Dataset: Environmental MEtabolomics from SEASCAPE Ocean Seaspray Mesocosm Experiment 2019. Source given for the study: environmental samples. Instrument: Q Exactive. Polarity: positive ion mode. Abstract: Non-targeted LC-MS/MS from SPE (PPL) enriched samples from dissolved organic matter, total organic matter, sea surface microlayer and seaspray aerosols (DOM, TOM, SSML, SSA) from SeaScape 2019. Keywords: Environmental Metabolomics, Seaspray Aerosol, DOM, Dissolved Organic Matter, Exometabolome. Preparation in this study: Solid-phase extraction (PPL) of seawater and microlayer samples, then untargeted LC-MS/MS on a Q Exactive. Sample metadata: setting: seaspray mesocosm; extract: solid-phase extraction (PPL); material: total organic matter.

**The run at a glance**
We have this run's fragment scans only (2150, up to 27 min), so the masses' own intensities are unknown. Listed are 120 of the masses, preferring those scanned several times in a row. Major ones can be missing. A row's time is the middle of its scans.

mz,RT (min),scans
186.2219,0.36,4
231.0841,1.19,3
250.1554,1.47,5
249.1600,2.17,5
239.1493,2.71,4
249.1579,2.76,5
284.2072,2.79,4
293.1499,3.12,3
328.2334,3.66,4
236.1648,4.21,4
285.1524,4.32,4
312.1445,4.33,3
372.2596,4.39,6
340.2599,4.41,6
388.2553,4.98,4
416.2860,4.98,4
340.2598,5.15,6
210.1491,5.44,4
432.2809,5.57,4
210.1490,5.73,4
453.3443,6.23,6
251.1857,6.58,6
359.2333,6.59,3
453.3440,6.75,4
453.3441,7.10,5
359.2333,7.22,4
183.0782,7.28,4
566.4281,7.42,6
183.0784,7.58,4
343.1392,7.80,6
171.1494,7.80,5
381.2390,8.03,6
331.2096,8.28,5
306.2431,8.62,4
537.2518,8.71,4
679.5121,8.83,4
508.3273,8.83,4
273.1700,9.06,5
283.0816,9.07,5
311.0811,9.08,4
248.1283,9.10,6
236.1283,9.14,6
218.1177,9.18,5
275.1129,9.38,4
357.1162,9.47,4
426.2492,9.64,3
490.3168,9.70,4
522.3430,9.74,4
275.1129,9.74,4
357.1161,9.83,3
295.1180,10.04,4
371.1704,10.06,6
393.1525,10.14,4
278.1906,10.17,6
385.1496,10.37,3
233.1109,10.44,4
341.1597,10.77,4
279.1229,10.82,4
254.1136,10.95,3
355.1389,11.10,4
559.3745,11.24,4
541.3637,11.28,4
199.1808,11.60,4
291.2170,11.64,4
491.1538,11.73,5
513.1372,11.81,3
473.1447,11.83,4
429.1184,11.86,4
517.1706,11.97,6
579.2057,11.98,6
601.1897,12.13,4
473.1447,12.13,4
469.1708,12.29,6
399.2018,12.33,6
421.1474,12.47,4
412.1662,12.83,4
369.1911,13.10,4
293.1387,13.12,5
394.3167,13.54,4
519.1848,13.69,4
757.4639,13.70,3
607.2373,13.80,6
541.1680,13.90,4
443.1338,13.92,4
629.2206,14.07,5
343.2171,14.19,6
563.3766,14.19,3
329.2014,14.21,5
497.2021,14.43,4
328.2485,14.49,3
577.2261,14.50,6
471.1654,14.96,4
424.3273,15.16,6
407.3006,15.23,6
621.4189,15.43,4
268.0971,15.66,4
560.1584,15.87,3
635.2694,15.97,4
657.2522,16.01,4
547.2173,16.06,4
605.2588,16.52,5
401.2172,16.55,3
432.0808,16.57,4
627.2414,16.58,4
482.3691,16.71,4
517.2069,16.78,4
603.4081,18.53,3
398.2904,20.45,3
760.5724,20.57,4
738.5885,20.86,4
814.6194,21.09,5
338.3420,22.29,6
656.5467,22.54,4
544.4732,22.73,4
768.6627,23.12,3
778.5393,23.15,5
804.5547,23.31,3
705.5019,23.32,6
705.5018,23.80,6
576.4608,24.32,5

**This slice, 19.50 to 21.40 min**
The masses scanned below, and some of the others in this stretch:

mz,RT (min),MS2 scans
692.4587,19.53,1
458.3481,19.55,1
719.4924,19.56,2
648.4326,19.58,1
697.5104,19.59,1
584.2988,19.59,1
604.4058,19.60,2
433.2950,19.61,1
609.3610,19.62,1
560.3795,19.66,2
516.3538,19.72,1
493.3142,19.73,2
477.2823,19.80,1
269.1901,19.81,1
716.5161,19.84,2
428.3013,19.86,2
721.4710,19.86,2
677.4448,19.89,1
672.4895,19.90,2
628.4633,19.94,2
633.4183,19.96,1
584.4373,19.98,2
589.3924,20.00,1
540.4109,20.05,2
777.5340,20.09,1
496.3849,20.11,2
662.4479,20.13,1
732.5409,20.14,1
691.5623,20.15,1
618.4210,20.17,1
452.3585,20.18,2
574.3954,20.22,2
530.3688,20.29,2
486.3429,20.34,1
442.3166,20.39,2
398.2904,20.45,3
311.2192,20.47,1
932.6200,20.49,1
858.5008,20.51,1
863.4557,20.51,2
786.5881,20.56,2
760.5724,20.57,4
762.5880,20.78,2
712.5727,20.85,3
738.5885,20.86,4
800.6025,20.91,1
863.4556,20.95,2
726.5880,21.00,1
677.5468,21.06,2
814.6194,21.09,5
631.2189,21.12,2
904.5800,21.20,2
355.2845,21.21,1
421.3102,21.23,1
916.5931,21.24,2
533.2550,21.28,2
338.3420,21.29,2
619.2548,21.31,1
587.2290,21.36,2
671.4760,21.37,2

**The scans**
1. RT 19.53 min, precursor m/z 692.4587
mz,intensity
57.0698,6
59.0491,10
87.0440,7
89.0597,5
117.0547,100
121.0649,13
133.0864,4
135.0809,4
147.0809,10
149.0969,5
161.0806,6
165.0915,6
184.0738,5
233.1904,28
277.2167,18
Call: Likely formula C35H62O12 ([M+NH4]+, ion C35H66NO12+). (p = 1.00). Likely class: Benzene and substituted derivatives.
Chance of each structure for C35H62O12 [M+NH4]+: COC(=O)COCCOCCOCCOCCOCCOCCOCCOCCOCCOc1ccc(C(C)(C)CC(C)(C)C)cc1 (in silico) 0.20; CCCCCCCCc1ccc(OCCOCCOCCOCCOCCOCCOCCOCCOCCOCC(=O)OC)cc1 0.06; other 0.74
Assigned peaks: 277.2167: C18H29O2+; 233.1904: C16H25O+; 165.0915: C10H13O2+; 161.0806: C7H13O4+; 149.0969: C10H13O+; 147.0809: C10H11O+; 133.0864: C6H13O3+; 121.0649: C8H9O+; 117.0547: C5H9O3+; 89.0597: C4H9O2+; 87.0440: C4H7O2+; 59.0491: C3H7O+; 57.0698: C4H9+

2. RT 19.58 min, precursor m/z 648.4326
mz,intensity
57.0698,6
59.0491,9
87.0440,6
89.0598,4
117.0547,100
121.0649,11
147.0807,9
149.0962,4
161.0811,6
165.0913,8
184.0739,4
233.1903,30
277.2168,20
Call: Likely formula C33H58O11 ([M+NH4]+, ion C33H62NO11+). (p = 1.00). Likely class: Benzene and substituted derivatives.
Chance of each structure for C33H58O11 [M+NH4]+: COC(=O)COCCOCCOCCOCCOCCOCCOCCOCCOc1ccc(C(C)(C)CC(C)(C)C)cc1 (in silico) 0.19; CCCCCCCCc1ccc(OCCOCCOCCOCCOCCOCCOCCOCCOCC(=O)OC)cc1 0.04; other 0.77
Assigned peaks: 277.2168: C18H29O2+; 233.1903: C16H25O+; 165.0913: C10H13O2+; 161.0811: C7H13O4+; 147.0807: C10H11O+; 121.0649: C8H9O+; 117.0547: C5H9O3+; 89.0598: C4H9O2+; 87.0440: C4H7O2+; 59.0491: C3H7O+; 57.0698: C4H9+

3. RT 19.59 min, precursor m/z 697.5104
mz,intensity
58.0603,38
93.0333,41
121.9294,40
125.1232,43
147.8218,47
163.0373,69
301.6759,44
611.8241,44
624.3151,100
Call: Ion formula probably C36H73O12+. This scan alone may not settle the call.

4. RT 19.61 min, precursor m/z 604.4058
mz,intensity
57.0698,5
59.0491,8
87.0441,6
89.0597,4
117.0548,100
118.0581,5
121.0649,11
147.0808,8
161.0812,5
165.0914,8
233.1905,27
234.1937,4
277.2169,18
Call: Likely formula C31H54O10 ([M+NH4]+, ion C31H58NO10+). (p = 1.00). Likely class: Benzene and substituted derivatives.
Chance of each structure for C31H54O10 [M+NH4]+: COC(=O)COCCOCCOCCOCCOCCOCCOCCOc1ccc(C(C)(C)CC(C)(C)C)cc1 (in silico) 0.17; CCCCCCCCc1ccc(OCCOCCOCCOCCOCCOCCOCCOCC(=O)OC)cc1 0.10; other 0.73
Assigned peaks: 277.2169: C18H29O2+; 233.1905: C16H25O+; 165.0914: C10H13O2+; 161.0812: C7H13O4+; 147.0808: C10H11O+; 121.0649: C8H9O+; 117.0548: C5H9O3+; 87.0441: C4H7O2+; 59.0491: C3H7O+; 57.0698: C4H9+

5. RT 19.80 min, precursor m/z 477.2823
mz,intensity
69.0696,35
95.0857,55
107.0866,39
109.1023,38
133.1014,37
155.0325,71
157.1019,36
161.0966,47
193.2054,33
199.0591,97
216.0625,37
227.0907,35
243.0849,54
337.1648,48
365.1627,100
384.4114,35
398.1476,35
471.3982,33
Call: Ion formula probably C25H42NaO7+. This scan alone may not settle the call.

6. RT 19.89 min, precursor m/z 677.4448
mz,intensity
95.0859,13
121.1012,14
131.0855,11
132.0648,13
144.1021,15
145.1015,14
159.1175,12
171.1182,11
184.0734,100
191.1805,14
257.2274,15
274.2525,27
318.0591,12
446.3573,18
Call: Fragments with one fitting formula: 145.1015 C11H13+, 144.1021 C7H14NO2+, 131.0855 C10H11+, 121.1012 C9H13+, 95.0859 C7H11+.

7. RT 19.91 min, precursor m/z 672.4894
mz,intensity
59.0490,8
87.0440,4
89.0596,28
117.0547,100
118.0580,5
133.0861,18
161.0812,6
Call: Tentatively CCCCCCCCCCCCOCCOCCOCCOCCOCCOCCOCCOCCOCCOCC(=O)OC or a related isomer (C33H66O12, [M+NH4]+). (p = 0.69). Likely class: Carboxylic acids and derivatives.
Assigned peaks: 161.0812: C7H13O4+; 133.0861: C6H13O3+; 117.0547: C5H9O3+; 89.0596: C4H9O2+; 59.0490: C3H7O+

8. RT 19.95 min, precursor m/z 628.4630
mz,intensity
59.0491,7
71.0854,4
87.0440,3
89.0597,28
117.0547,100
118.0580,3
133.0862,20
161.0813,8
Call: Tentatively CCCCCCCCCCCCOCCOCCOCCOCCOCCOCCOCCOCCOCC(=O)OC or a related isomer (C31H62O11, [M+NH4]+). (p = 0.67). Likely class: Carboxylic acids and derivatives.
Assigned peaks: 161.0813: C7H13O4+; 133.0862: C6H13O3+; 117.0547: C5H9O3+; 89.0597: C4H9O2+; 59.0491: C3H7O+

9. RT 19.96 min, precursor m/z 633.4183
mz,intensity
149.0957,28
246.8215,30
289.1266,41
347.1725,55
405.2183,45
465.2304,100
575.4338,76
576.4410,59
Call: Appears at about the same time as scan 8, and the two masses fit one molecule, C31H62O11, as [M+NH4]+ there and [M+Na]+ here. So this ion is probably C31H62NaO11+.

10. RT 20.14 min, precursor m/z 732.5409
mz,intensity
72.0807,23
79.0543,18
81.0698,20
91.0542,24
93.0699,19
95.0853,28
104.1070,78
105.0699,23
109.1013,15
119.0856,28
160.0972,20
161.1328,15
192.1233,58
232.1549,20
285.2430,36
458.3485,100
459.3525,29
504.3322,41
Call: Likely formula C43H73NO8 ([M+H]+, ion C43H74NO8+). (p = 0.75).
Assigned peaks: 504.3322: C29H46NO6+; 458.3485: C25H48NO6+; 285.2430: C17H33O3+; 232.1549: C11H22NO4+; 192.1233: C8H18NO4+; 161.1328: C12H17+; 160.0972: C7H14NO3+; 119.0856: C9H11+; 109.1013: C8H13+; 105.0699: C8H9+; 104.1070: C5H14NO+; 95.0853: C7H11+; 93.0699: C7H9+; 91.0542: C7H7+; 81.0698: C6H9+; 79.0543: C6H7+; 72.0807: C4H10N+

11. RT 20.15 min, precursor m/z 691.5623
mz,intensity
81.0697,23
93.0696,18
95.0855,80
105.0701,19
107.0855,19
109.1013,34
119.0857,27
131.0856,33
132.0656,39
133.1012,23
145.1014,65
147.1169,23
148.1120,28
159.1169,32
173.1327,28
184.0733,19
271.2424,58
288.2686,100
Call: Candidate ion formulas, none certain: C41H75N2O6+ 0.55. If C41H75N2O6+: peaks explained: 288.2686 C20H34N+, 271.2424 C20H31+, 173.1327 C13H17+, 159.1169 C12H15+, 148.1120 C10H14N+, 147.1169 C11H15+, 145.1014 C11H13+, 133.1012 C10H13+, 132.0656 C5H10NO3+, 131.0856 C10H11+, 119.0857 C9H11+, 109.1013 C8H13+, 107.0855 C8H11+, 105.0701 C8H9+, 95.0855 C7H11+, 93.0696 C7H9+, 81.0697 C6H9+.

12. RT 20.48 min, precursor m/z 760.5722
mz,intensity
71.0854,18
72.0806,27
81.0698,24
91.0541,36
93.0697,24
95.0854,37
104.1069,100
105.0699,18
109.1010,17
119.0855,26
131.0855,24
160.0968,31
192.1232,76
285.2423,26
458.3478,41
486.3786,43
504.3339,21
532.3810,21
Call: Likely formula C45H77NO8 ([M+H]+, ion C45H78NO8+). (p = 0.73). Likely class: Glycerolipids.
Assigned peaks: 486.3786: C27H52NO6+; 458.3478: C25H48NO6+; 285.2423: C17H33O3+; 192.1232: C8H18NO4+; 160.0968: C7H14NO3+; 131.0855: C10H11+; 119.0855: C9H11+; 109.1010: C8H13+; 105.0699: C8H9+; 104.1069: C5H14NO+; 95.0854: C7H11+; 93.0697: C7H9+; 91.0541: C7H7+; 81.0698: C6H9+; 72.0806: C4H10N+; 71.0854: C5H11+

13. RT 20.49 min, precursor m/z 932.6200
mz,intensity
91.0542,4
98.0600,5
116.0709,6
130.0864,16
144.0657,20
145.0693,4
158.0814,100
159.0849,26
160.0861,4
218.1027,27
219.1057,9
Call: Fragments with one fitting formula: 158.0814 C7H12NO3+, 144.0657 C6H10NO3+, 130.0864 C6H12NO2+, 116.0709 C5H10NO2+, 98.0600 C5H8NO+.

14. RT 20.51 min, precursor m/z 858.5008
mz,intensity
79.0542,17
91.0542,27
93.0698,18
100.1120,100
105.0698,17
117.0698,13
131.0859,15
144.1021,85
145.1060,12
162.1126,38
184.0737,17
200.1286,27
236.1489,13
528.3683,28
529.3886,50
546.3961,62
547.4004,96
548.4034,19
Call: Composition C47H72NO13+; not identified further. This scan alone may not settle the call. (p = 0.97).
Assigned peaks: 547.4004: C33H55O6+; 546.3961: C36H52NO3+; 529.3886: C33H53O5+; 528.3683: C32H50NO5+; 236.1489: C10H22NO5+; 200.1286: C10H18NO3+; 162.1126: C7H16NO3+; 131.0859: C10H11+; 117.0698: C9H9+; 105.0698: C8H9+; 93.0698: C7H9+; 91.0542: C7H7+; 79.0542: C6H7+

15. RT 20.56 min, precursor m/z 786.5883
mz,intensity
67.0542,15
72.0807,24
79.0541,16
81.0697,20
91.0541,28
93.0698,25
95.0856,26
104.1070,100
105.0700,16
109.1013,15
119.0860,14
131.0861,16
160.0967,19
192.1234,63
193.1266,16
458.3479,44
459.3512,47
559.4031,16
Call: Ion formula probably C47H80NO8+.
Assigned peaks: 458.3479: C25H48NO6+; 192.1234: C8H18NO4+; 160.0967: C7H14NO3+; 131.0861: C10H11+; 119.0860: C9H11+; 109.1013: C8H13+; 105.0700: C8H9+; 104.1070: C5H14NO+; 95.0856: C7H11+; 93.0698: C7H9+; 91.0541: C7H7+; 81.0697: C6H9+; 79.0541: C6H7+; 72.0807: C4H10N+; 67.0542: C5H7+

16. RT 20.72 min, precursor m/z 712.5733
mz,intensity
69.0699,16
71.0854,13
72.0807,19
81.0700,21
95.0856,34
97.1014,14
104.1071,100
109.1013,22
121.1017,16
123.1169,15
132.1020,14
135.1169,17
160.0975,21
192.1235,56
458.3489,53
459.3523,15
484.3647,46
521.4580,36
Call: Ion formula probably C41H78NO8+.
Assigned peaks: 521.4580: C33H61O4+ (loss of C8H17NO4); 484.3647: C27H50NO6+; 458.3489: C25H48NO6+; 192.1235: C8H18NO4+; 160.0975: C7H14NO3+; 135.1169: C10H15+; 132.1020: C6H14NO2+; 123.1169: C9H15+; 121.1017: C9H13+; 109.1013: C8H13+; 104.1071: C5H14NO+; 97.1014: C7H13+; 95.0856: C7H11+; 81.0700: C6H9+; 72.0807: C4H10N+; 71.0854: C5H11+; 69.0699: C5H9+

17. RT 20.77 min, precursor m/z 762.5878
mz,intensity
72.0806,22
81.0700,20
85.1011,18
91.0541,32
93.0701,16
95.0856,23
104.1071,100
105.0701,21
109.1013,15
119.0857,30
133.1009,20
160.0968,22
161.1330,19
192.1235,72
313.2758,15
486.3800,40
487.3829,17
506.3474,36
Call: Fragments with one fitting formula: 161.1330 C12H17+, 160.0968 C7H14NO3+, 133.1009 C10H13+, 119.0857 C9H11+, 109.1013 C8H13+, 105.0701 C8H9+, 104.1071 C5H14NO+, 95.0856 C7H11+, 93.0701 C7H9+, 91.0541 C7H7+, 85.1011 C6H13+, 81.0700 C6H9+, 72.0806 C4H10N+. Possible markers: 104.1071 (choline), 91.0541 (benzyl or tropylium).

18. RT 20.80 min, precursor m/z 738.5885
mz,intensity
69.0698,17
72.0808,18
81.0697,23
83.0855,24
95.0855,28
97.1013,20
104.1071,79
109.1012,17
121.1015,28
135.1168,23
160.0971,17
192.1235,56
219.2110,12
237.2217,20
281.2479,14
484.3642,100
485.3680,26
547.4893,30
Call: Candidate ion formulas, none certain: C43H80NO8+ 0.87. The first would be C43H79NO8 as [M+H]+. If C43H80NO8+: assigned ions: 484.3642 C27H50NO6+, 281.2479 C18H33O2+, 237.2217 C16H29O+, 219.2110 C16H27+, 192.1235 C8H18NO4+, 160.0971 C7H14NO3+, 135.1168 C10H15+, 121.1015 C9H13+, 109.1012 C8H13+, 104.1071 C5H14NO+, 97.1013 C7H13+, 95.0855 C7H11+, 83.0855 C6H11+, 81.0697 C6H9+, 72.0808 C4H10N+, 69.0698 C5H9+.

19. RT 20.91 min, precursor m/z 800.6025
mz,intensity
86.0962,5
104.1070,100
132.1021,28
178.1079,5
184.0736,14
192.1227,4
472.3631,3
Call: Ion formula probably C48H82NO8+.
Assigned peaks: 178.1079: C7H16NO4+; 132.1021: C6H14NO2+; 104.1070: C5H14NO+; 86.0962: C5H12N+

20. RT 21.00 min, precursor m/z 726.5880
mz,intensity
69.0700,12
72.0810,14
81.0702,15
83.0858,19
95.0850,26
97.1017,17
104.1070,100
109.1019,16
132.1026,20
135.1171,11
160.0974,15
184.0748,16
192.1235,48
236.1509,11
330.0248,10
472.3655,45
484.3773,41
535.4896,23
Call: Ion formula probably C42H80NO8+. (p = 0.67).
Assigned peaks: 192.1235: C8H18NO4+; 160.0974: C7H14NO3+; 135.1171: C10H15+; 109.1019: C8H13+; 97.1017: C7H13+; 95.0850: C7H11+; 83.0858: C6H11+; 81.0702: C6H9+; 69.0700: C5H9+

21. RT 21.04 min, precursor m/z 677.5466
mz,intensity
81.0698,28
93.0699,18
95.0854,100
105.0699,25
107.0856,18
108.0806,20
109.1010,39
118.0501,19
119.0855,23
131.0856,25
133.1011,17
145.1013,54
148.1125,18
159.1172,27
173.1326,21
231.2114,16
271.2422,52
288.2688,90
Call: Candidate ion formulas, none certain: C40H73N2O6+ 0.57. If C40H73N2O6+: fragment formulas: 288.2688 C20H34N+, 271.2422 C20H31+, 231.2114 C17H27+, 173.1326 C13H17+, 159.1172 C12H15+, 148.1125 C10H14N+, 145.1013 C11H13+, 133.1011 C10H13+, 131.0856 C10H11+, 119.0855 C9H11+, 118.0501 C4H8NO3+, 109.1010 C8H13+, 108.0806 C7H10N+, 107.0856 C8H11+, 105.0699 C8H9+, 95.0854 C7H11+, 93.0699 C7H9+, 81.0698 C6H9+.

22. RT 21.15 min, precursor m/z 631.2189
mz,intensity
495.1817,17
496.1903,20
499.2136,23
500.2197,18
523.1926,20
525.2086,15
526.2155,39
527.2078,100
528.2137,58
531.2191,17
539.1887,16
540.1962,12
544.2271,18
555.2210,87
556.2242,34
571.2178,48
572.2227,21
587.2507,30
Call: Ion formula probably C36H31N4O7+. This scan alone may not settle the call.

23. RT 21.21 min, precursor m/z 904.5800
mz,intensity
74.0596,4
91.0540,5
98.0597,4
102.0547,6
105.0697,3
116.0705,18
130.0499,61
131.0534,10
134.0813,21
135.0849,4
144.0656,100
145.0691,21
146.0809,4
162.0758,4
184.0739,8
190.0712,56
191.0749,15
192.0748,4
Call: Fragments with one fitting formula: 144.0656 C6H10NO3+, 134.0813 C5H12NO3+, 130.0499 C5H8NO3+, 116.0705 C5H10NO2+, 102.0547 C4H8NO2+, 91.0540 C7H7+.

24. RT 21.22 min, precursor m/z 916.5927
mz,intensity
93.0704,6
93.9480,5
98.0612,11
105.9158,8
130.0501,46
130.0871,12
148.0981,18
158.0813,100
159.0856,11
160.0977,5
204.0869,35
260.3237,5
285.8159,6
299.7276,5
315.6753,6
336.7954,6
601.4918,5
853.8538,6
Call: Fragments with one fitting formula: 158.0813 C7H12NO3+, 130.0501 C5H8NO3+, 93.0704 C7H9+.

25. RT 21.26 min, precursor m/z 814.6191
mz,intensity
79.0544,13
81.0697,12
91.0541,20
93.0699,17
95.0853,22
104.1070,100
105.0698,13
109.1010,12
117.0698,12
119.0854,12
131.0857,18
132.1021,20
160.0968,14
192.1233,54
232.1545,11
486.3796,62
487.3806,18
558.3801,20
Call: Fragments with one fitting formula: 160.0968 C7H14NO3+, 132.1021 C6H14NO2+, 131.0857 C10H11+, 119.0854 C9H11+, 117.0698 C9H9+, 109.1010 C8H13+, 105.0698 C8H9+, 104.1070 C5H14NO+, 95.0853 C7H11+, 93.0699 C7H9+, 91.0541 C7H7+, 81.0697 C6H9+, 79.0544 C6H7+. Possible markers: 104.1070 (choline), 91.0541 (benzyl or tropylium).

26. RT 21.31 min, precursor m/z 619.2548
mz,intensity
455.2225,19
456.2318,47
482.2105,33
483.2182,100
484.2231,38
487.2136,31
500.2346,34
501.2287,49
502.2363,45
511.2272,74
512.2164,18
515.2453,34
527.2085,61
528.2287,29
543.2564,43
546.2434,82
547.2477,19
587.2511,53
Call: Likely formula C36H34N4O6 ([M+H]+, ion C36H35N4O6+). This scan alone may not settle the call. (p = 0.90).
Assigned peaks: 528.2287: C34H30N3O3+ (loss of C2H5NO3); 527.2085: C33H27N4O3+ (loss of C3H8O3); 515.2453: C33H31N4O2+ (loss of C3H4O4); 511.2272: C34H29N3O2+•; 500.2346: C33H30N3O2+ (loss of C3H5NO4); 487.2136: C31H27N4O2+ (loss of C5H8O4); 456.2318: C33H30NO+ (loss of C3H5N3O5)

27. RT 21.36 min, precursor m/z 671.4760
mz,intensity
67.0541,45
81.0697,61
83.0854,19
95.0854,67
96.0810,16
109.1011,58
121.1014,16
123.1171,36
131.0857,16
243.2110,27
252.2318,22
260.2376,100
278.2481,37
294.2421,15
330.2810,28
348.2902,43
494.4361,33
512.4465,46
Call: Ion formula probably C36H68N2O7P+. Another ion of the same compound would help confirm this. (p = 0.78).
Assigned peaks: 512.4465: C34H58NO2+; 494.4361: C34H56NO+; 348.2902: C22H38NO2+; 294.2421: C18H32NO2+; 278.2481: C18H32NO+; 260.2376: C18H30N+; 252.2318: C16H30NO+; 243.2110: C18H27+; 131.0857: C10H11+; 123.1171: C9H15+; 121.1014: C9H13+; 109.1011: C8H13+; 96.0810: C6H10N+; 95.0854: C7H11+; 83.0854: C6H11+; 81.0697: C6H9+; 67.0541: C5H7+

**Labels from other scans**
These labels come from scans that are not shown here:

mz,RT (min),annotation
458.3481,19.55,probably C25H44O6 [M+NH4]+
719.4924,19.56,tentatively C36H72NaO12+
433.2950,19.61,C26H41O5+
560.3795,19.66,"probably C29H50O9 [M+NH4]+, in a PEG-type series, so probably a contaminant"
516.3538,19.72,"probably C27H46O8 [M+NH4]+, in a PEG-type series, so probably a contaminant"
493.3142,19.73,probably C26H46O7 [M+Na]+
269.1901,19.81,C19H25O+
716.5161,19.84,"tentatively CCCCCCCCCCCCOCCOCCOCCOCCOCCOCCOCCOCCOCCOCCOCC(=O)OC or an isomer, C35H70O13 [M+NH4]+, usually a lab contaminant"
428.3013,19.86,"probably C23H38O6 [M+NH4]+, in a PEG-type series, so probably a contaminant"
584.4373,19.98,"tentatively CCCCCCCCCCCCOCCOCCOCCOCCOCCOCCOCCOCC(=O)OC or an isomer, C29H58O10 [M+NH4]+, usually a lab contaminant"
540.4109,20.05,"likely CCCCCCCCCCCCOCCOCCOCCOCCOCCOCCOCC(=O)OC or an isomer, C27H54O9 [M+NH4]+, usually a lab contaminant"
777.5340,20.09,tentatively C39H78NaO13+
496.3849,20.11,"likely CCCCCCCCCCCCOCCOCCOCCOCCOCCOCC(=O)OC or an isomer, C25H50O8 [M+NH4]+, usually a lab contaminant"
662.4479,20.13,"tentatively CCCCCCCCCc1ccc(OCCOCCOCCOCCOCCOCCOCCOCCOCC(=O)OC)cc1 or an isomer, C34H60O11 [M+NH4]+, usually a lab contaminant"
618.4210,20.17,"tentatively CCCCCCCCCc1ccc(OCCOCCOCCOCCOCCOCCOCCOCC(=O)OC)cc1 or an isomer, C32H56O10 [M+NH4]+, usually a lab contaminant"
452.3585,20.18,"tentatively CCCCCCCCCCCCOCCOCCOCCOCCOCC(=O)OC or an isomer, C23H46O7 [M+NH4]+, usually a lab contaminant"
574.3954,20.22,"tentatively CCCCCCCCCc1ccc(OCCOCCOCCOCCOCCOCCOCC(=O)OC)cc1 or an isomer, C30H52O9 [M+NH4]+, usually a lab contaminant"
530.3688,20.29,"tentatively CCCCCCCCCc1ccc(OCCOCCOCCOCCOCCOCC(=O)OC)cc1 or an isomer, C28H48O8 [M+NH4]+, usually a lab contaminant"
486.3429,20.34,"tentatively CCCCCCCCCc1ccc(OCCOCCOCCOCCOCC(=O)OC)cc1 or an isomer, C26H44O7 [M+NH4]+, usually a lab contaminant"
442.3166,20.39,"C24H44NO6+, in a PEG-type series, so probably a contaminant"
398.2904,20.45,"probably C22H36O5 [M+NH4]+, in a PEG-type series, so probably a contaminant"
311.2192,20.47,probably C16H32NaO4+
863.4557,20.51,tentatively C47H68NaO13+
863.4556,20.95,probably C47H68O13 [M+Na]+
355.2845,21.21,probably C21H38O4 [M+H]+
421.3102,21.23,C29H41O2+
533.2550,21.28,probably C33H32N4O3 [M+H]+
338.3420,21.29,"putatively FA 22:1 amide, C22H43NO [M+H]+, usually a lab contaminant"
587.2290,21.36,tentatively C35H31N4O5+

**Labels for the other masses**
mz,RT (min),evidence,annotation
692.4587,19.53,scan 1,"probably C35H62O12 [M+NH4]+, in a PEG-type series, so probably a contaminant"
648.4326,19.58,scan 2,"probably C33H58O11 [M+NH4]+, in a PEG-type series, so probably a contaminant"
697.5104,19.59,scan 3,tentatively C36H73O12+
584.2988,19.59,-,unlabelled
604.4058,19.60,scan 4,"probably C31H54O10 [M+NH4]+, in a PEG-type series, so probably a contaminant"
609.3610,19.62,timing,"probably [M+Na]+ of the molecule that gives 604.4058 (C31H54O10), in a PEG-type series, so probably a contaminant"
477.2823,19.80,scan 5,tentatively C25H42NaO7+
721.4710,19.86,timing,"probably [M+Na]+ of the molecule that gives 716.5161 (C35H70O13), usually a lab contaminant"
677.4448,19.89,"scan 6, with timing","probably [M+Na]+ of the molecule that gives 672.4895 (C33H66O12), usually a lab contaminant"
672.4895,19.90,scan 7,"tentatively CCCCCCCCCCCCOCCOCCOCCOCCOCCOCCOCCOCCOCCOCC(=O)OC or an isomer, C33H66O12 [M+NH4]+, usually a lab contaminant"
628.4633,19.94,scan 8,"tentatively CCCCCCCCCCCCOCCOCCOCCOCCOCCOCCOCCOCCOCC(=O)OC or an isomer, C31H62O11 [M+NH4]+, usually a lab contaminant"
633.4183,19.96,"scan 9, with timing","probably [M+Na]+ of the molecule that gives 628.4633 (C31H62O11), usually a lab contaminant"
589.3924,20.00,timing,"probably [M+Na]+ of the molecule that gives 584.4373 (tentatively CCCCCCCCCCCCOCCOCCOCCOCCOCCOCCOCCOCC(=O)OC or an isomer), usually a lab contaminant"
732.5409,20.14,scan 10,probably C43H73NO8 [M+H]+
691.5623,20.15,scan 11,unlabelled
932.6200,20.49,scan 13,unlabelled
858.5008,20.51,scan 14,probably C47H72NO13+
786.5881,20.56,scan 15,tentatively C47H80NO8+
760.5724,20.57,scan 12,probably C45H77NO8 [M+H]+
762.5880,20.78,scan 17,unlabelled
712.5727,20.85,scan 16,tentatively C41H78NO8+
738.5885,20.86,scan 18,unlabelled
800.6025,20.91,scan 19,tentatively C48H82NO8+
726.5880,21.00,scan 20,tentatively C42H80NO8+
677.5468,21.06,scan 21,unlabelled
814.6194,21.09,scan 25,unlabelled
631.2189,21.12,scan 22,tentatively C36H31N4O7+
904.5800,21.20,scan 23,unlabelled
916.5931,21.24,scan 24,unlabelled
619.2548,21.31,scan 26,probably C36H34N4O6 [M+H]+
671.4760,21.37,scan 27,tentatively C36H68N2O7P+

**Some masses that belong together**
- At 19.60 min, 2 masses probably come from one molecule, C31H54O10, in a PEG-type series, so probably a contaminant: 604.4058 [M+NH4]+ and 609.3610 [M+Na]+.
- At 19.84 min, 2 masses probably come from one molecule, tentatively CCCCCCCCCCCCOCCOCCOCCOCCOCCOCCOCCOCCOCCOCCOCC(=O)OC or an isomer (C35H70O13), usually a lab contaminant: 716.5161 [M+NH4]+ and 721.4710 [M+Na]+.
- At 19.90 min, 2 masses probably come from one molecule, tentatively CCCCCCCCCCCCOCCOCCOCCOCCOCCOCCOCCOCCOCCOCC(=O)OC or an isomer (C33H66O12), usually a lab contaminant: 672.4895 [M+NH4]+ and 677.4448 [M+Na]+.
- At 19.94 min, 2 masses probably come from one molecule, tentatively CCCCCCCCCCCCOCCOCCOCCOCCOCCOCCOCCOCCOCC(=O)OC or an isomer (C31H62O11), usually a lab contaminant: 628.4633 [M+NH4]+ and 633.4183 [M+Na]+.
- At 19.98 min, 2 masses probably come from one molecule, tentatively CCCCCCCCCCCCOCCOCCOCCOCCOCCOCCOCCOCC(=O)OC or an isomer (C29H58O10), usually a lab contaminant: 584.4373 [M+NH4]+ and 589.3924 [M+Na]+.